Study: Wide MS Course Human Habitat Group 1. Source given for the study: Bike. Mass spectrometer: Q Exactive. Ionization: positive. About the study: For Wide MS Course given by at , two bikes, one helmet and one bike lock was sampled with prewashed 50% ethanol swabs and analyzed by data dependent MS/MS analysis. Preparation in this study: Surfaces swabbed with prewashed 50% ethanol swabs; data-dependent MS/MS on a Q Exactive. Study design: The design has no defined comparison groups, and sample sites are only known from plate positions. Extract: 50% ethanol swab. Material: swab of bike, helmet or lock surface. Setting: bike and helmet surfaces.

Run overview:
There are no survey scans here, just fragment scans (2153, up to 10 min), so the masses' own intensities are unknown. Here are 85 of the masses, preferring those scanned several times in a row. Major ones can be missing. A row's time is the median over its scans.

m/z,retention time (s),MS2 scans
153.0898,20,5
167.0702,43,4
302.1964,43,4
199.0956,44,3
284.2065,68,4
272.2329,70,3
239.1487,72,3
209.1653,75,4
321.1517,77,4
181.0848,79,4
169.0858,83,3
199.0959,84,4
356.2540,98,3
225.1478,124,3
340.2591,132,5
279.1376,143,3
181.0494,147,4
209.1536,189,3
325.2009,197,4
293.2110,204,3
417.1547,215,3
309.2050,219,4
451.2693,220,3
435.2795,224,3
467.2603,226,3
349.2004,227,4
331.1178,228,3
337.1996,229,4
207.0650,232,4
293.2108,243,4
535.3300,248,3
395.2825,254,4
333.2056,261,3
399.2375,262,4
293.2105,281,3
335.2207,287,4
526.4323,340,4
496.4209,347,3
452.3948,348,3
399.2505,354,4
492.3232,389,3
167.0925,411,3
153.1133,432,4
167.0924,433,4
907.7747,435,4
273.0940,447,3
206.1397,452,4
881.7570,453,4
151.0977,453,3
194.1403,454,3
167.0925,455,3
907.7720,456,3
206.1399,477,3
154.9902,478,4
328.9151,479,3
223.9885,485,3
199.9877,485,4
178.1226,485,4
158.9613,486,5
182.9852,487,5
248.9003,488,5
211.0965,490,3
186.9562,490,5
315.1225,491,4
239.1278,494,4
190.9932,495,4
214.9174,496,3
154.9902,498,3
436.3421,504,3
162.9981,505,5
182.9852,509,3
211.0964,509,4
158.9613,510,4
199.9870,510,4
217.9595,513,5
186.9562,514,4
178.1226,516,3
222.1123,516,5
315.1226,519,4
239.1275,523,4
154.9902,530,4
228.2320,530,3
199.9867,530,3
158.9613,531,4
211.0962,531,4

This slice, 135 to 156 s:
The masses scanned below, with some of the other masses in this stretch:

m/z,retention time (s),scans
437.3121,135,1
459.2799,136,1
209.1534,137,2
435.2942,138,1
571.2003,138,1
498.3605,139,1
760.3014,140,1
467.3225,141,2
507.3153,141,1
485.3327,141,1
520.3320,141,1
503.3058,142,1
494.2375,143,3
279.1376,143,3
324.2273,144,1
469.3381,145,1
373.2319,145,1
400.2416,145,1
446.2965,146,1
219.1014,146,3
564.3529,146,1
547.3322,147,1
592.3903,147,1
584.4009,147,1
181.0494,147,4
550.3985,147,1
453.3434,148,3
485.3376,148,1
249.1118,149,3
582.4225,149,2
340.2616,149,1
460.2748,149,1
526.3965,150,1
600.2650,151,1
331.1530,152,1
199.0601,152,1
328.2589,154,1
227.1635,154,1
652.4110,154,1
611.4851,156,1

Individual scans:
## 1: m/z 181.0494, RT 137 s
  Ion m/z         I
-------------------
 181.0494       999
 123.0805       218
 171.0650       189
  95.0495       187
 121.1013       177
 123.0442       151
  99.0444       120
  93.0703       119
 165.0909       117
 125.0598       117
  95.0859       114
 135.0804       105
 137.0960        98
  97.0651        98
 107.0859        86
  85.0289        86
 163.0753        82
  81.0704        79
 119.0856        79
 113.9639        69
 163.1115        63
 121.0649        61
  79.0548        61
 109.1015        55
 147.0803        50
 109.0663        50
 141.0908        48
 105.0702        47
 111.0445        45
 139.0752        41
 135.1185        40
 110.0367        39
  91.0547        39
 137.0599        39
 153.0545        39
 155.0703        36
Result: Precursor loses CO to 153.0545, CO2 to 137.0599, C3H2O3 to 95.0495. Composition C9H9O4+; not identified further.

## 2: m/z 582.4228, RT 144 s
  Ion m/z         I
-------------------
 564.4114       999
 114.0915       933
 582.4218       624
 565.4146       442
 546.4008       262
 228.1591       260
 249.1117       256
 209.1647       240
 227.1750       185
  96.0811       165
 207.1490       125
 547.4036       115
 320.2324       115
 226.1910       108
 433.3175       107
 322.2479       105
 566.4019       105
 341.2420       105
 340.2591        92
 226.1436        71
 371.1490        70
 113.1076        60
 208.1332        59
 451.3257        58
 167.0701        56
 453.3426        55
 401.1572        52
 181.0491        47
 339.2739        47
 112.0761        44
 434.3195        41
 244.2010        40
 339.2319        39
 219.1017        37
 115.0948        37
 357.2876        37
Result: Precursor loses H2O to 564.4114. Tentative composition C30H56N5O6+.

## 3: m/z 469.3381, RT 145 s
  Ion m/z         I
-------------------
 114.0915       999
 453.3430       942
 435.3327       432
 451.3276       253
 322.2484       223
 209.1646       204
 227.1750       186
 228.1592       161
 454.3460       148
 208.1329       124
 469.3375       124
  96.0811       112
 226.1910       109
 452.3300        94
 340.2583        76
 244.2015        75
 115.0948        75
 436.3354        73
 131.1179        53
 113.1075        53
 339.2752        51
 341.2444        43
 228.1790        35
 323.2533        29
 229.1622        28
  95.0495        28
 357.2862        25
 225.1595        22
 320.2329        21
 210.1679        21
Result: Precursor loses H2O to 451.3276. Likely formula C24H44N4O5 ([M+H]+, ion C24H45N4O5+).

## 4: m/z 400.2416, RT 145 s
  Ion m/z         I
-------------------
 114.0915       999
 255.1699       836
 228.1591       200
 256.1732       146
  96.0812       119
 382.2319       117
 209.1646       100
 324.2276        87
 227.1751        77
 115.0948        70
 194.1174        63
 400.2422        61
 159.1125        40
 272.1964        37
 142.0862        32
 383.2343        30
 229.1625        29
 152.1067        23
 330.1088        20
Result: Precursor loses H2O to 382.2319. Fragments with one fitting formula: 114.0915 C6H12NO+, 96.0812 C6H10N+.

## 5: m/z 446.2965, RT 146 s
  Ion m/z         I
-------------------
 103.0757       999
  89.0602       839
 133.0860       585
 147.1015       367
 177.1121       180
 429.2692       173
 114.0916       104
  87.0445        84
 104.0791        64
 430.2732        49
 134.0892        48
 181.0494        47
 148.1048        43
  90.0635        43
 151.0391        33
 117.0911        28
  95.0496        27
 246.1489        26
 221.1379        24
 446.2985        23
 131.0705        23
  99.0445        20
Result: [M+NH4]+ of C19H40O10, probably nonaethylene glycol monomethyl ether, COCCOCCOCCOCCOCCOCCOCCOCCOCCO.
Ranked candidates for C19H40O10 [M+NH4]+:
  0.72 nonaethylene glycol monomethyl ether, COCCOCCOCCOCCOCCOCCOCCOCCOCCO
  0.28 not listed

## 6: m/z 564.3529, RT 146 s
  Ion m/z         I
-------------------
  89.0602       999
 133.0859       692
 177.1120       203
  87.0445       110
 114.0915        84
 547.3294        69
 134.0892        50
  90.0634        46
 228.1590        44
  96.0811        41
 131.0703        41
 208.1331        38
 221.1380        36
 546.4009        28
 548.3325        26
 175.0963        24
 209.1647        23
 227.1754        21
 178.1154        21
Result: Fragments with one fitting formula: 133.0859 C6H13O3+, 114.0915 C6H12NO+, 89.0602 C4H9O2+, 87.0445 C4H7O2+. Candidate ion formulas, none certain: C31H50NO8+ 0.89.

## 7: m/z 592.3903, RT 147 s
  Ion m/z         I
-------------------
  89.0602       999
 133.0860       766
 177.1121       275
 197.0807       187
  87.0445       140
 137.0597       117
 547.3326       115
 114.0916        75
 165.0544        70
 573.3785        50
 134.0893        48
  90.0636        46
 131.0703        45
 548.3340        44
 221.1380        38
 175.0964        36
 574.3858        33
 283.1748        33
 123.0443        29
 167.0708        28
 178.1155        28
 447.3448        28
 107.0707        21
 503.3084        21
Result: Precursor loses C2H7N to 547.3326. Likely formula C26H54O13 ([M+NH4]+, ion C26H58NO13+). Likely class: Organooxygen compounds.
Ranked candidates for C26H54O13 [M+NH4]+:
  0.43 CCOCCOCCOCCOCCOCCOCCOCCOCCOCCOCCOCCOCCO
  0.05 OCCOCCOCCOCCOCCOCCCCOCCOCCOCCOCCOCCOCCO
  0.52 not listed

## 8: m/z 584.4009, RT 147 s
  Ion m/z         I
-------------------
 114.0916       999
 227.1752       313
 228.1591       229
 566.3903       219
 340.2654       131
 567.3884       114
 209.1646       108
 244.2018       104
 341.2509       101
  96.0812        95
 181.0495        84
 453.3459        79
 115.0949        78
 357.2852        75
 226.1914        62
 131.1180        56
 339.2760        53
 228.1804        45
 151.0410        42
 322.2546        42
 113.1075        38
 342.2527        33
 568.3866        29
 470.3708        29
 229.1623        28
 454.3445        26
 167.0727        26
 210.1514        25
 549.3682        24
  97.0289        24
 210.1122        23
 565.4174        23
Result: Precursor loses H2O to 566.3903. Likely formula C29H53N5O7 ([M+H]+, ion C29H54N5O7+).
Ranked candidates for C29H53N5O7 [M+H]+:
  0.19 NC(=O)CCCCCNC(=O)CCCCCNC(=O)CCCCCNC(=O)CCCCCNC(=O)CCCC(=O)O (in silico)
  0.81 not listed

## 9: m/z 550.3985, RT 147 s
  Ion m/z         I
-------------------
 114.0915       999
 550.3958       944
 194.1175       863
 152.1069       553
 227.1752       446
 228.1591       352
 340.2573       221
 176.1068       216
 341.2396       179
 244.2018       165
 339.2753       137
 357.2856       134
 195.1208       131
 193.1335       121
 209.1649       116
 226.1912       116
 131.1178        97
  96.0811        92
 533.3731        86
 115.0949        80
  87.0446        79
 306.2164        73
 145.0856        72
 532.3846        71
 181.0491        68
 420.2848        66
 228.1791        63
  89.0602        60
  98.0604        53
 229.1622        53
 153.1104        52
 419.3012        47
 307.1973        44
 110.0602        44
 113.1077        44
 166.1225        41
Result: Likely formula C29H51N5O5 ([M+H]+, ion C29H52N5O5+).

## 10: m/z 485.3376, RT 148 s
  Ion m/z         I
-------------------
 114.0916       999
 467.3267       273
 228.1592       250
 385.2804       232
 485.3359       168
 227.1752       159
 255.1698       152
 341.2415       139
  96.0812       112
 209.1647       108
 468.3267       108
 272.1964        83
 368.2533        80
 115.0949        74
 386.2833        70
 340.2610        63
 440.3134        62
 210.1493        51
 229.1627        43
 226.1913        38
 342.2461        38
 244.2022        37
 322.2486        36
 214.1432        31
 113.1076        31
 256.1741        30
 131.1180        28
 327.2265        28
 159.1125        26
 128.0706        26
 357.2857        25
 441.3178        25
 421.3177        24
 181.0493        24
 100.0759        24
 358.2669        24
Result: Precursor loses H2O to 467.3267. Fragments with one fitting formula: 114.0916 C6H12NO+, 96.0812 C6H10N+.

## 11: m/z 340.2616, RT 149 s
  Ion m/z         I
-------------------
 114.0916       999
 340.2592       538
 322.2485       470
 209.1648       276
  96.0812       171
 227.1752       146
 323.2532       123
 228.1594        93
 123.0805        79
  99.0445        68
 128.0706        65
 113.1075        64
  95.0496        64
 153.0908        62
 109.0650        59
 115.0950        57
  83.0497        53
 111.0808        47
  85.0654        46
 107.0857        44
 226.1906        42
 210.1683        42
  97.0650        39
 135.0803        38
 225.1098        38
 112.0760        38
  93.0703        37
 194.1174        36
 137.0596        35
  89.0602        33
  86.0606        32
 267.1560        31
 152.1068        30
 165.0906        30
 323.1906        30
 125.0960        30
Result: Fragments with one fitting formula: 128.0706 C6H10NO2+, 114.0916 C6H12NO+, 113.1075 C6H13N2+, 99.0445 C5H7O2+, 96.0812 C6H10N+.

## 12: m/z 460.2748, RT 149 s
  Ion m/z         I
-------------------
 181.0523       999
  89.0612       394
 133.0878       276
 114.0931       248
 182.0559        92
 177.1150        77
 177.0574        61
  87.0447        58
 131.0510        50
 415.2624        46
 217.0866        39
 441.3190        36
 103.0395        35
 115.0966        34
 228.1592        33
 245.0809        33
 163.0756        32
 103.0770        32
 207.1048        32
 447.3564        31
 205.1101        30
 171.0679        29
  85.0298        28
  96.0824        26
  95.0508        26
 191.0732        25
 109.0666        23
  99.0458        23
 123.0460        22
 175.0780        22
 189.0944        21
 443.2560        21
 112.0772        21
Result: Composition C19H42NO11+; not identified further. Likely class: Carboxylic acids and derivatives. A better scan would help confirm this.

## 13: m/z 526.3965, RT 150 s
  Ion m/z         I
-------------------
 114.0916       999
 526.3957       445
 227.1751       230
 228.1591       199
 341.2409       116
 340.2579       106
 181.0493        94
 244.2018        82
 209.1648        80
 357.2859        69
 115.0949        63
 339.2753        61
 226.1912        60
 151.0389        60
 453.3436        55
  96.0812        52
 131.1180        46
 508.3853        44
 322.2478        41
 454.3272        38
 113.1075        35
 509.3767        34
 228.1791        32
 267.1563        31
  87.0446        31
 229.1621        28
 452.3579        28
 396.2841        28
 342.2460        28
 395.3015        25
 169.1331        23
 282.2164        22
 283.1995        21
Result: Likely formula C27H51N5O5 ([M+H]+, ion C27H52N5O5+).
Ranked candidates for C27H51N5O5 [M+H]+:
  0.20 CCC(=O)NCCCCCC(=O)NCCCCCC(=O)NCCCCCC(=O)NCCCCCC(N)=O (in silico)
  0.80 not listed

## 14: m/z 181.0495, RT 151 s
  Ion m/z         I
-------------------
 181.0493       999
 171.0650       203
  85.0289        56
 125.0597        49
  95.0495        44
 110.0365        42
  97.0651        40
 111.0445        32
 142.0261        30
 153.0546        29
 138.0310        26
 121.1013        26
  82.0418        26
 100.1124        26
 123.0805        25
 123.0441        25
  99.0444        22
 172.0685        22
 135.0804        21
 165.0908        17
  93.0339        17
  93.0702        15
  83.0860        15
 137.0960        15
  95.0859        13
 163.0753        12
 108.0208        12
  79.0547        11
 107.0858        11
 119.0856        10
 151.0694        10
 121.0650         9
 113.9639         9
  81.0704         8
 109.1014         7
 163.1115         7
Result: Precursor loses CO to 153.0546, C3H2O3 to 95.0495. [M+H-H2O]+ of C9H10O5; best candidate, uncertain: Syringic acid, COc1cc(C(=O)O)cc(OC)c1O.
Ranked candidates for C9H10O5 [M+H-H2O]+:
  0.57 Syringic acid, COc1cc(C(=O)O)cc(OC)c1O
  0.04 3-Hydroxy-4,5-dimethoxybenzoic acid, COc1cc(C(=O)O)cc(O)c1OC
  0.39 not listed

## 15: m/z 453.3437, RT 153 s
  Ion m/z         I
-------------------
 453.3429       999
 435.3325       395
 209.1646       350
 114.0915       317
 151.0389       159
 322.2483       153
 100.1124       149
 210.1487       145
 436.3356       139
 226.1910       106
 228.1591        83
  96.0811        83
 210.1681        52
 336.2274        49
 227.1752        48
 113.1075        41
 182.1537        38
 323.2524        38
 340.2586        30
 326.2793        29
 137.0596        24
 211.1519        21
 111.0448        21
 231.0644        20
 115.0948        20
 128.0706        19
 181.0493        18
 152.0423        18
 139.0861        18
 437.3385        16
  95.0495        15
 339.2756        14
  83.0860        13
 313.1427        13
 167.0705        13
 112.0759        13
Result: Precursor loses H2O to 435.3325. Tentative composition C24H45N4O4+.

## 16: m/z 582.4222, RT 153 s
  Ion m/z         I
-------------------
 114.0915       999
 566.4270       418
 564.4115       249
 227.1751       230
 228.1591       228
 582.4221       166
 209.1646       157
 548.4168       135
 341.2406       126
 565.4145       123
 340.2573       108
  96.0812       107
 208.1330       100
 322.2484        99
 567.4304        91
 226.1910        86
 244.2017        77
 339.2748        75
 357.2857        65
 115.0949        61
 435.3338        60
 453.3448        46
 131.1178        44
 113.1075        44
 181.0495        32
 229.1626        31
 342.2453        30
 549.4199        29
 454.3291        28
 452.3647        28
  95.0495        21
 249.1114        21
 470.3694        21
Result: Precursor loses H2O to 564.4115. Tentative composition C30H56N5O6+.

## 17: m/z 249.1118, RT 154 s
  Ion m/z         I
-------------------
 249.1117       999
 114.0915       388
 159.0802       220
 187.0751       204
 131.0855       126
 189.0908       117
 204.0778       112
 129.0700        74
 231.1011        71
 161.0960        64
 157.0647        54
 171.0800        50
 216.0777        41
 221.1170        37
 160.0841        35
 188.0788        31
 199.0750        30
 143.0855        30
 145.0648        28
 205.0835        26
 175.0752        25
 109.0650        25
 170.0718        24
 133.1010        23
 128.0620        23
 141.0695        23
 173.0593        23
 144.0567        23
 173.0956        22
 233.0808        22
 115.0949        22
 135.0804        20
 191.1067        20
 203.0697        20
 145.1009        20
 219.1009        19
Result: Precursor loses H2O to 231.1011, C2H4O2 to 189.0908. Composition C14H17O4+; not identified further.

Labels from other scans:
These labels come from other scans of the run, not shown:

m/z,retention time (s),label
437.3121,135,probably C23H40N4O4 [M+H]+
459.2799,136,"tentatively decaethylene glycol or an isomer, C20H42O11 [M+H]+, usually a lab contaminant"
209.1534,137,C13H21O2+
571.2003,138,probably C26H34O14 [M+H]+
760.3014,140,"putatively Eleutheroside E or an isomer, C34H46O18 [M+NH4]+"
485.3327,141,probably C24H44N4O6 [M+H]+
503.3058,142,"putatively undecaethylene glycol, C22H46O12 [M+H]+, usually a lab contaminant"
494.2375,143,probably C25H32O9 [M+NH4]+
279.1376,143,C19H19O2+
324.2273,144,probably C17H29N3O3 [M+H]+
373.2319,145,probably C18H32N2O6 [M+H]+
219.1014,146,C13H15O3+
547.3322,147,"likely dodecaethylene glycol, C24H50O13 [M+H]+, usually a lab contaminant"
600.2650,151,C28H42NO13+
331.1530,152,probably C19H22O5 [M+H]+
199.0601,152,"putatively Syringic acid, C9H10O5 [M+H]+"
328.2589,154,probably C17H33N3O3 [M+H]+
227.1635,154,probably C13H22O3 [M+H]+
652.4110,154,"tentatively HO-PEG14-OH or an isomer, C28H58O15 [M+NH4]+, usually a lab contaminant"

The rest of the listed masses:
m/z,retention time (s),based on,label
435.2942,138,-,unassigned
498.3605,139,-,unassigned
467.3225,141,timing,probably [M+H-H2O]+ of the molecule that gives 485.3327 (C24H44N4O6)
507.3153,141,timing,probably [M+Na]+ of the molecule that gives 485.3327 (C24H44N4O6)
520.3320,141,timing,"probably [M+NH4]+ of the molecule that gives 503.3058 (putatively undecaethylene glycol), usually a lab contaminant"
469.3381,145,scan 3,probably C24H44N4O5 [M+H]+
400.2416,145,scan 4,unassigned
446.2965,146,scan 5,"likely nonaethylene glycol monomethyl ether, C19H40O10 [M+NH4]+, usually a lab contaminant"
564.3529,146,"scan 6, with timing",probably [M+K]+ of the molecule that gives 526.3965 (C27H51N5O5)
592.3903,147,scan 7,"probably C26H54O13 [M+NH4]+, in a PEG-type series, so probably a contaminant"
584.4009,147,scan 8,probably C29H53N5O7 [M+H]+
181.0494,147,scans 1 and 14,"tentatively Syringic acid, C9H10O5 [M+H-H2O]+"
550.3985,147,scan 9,probably C29H51N5O5 [M+H]+
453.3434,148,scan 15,tentatively C24H45N4O4+
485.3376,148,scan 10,unassigned
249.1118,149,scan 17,C14H17O4+
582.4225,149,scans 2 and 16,tentatively C30H56N5O6+
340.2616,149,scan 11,unassigned
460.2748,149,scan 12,probably C19H42NO11+
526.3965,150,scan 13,probably C27H51N5O5 [M+H]+
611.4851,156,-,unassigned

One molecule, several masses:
- At 141 s, 3 masses probably come from one molecule, C24H44N4O6: 485.3327 [M+H]+, 507.3153 [M+Na]+ and 467.3225 [M+H-H2O]+.
- At 142 s, 2 masses probably come from one molecule, putatively undecaethylene glycol (C22H46O12), usually a lab contaminant: 503.3058 [M+H]+ and 520.3320 [M+NH4]+.
- At 150 s, 2 masses probably come from one molecule, C27H51N5O5: 526.3965 [M+H]+ and 564.3529 [M+K]+.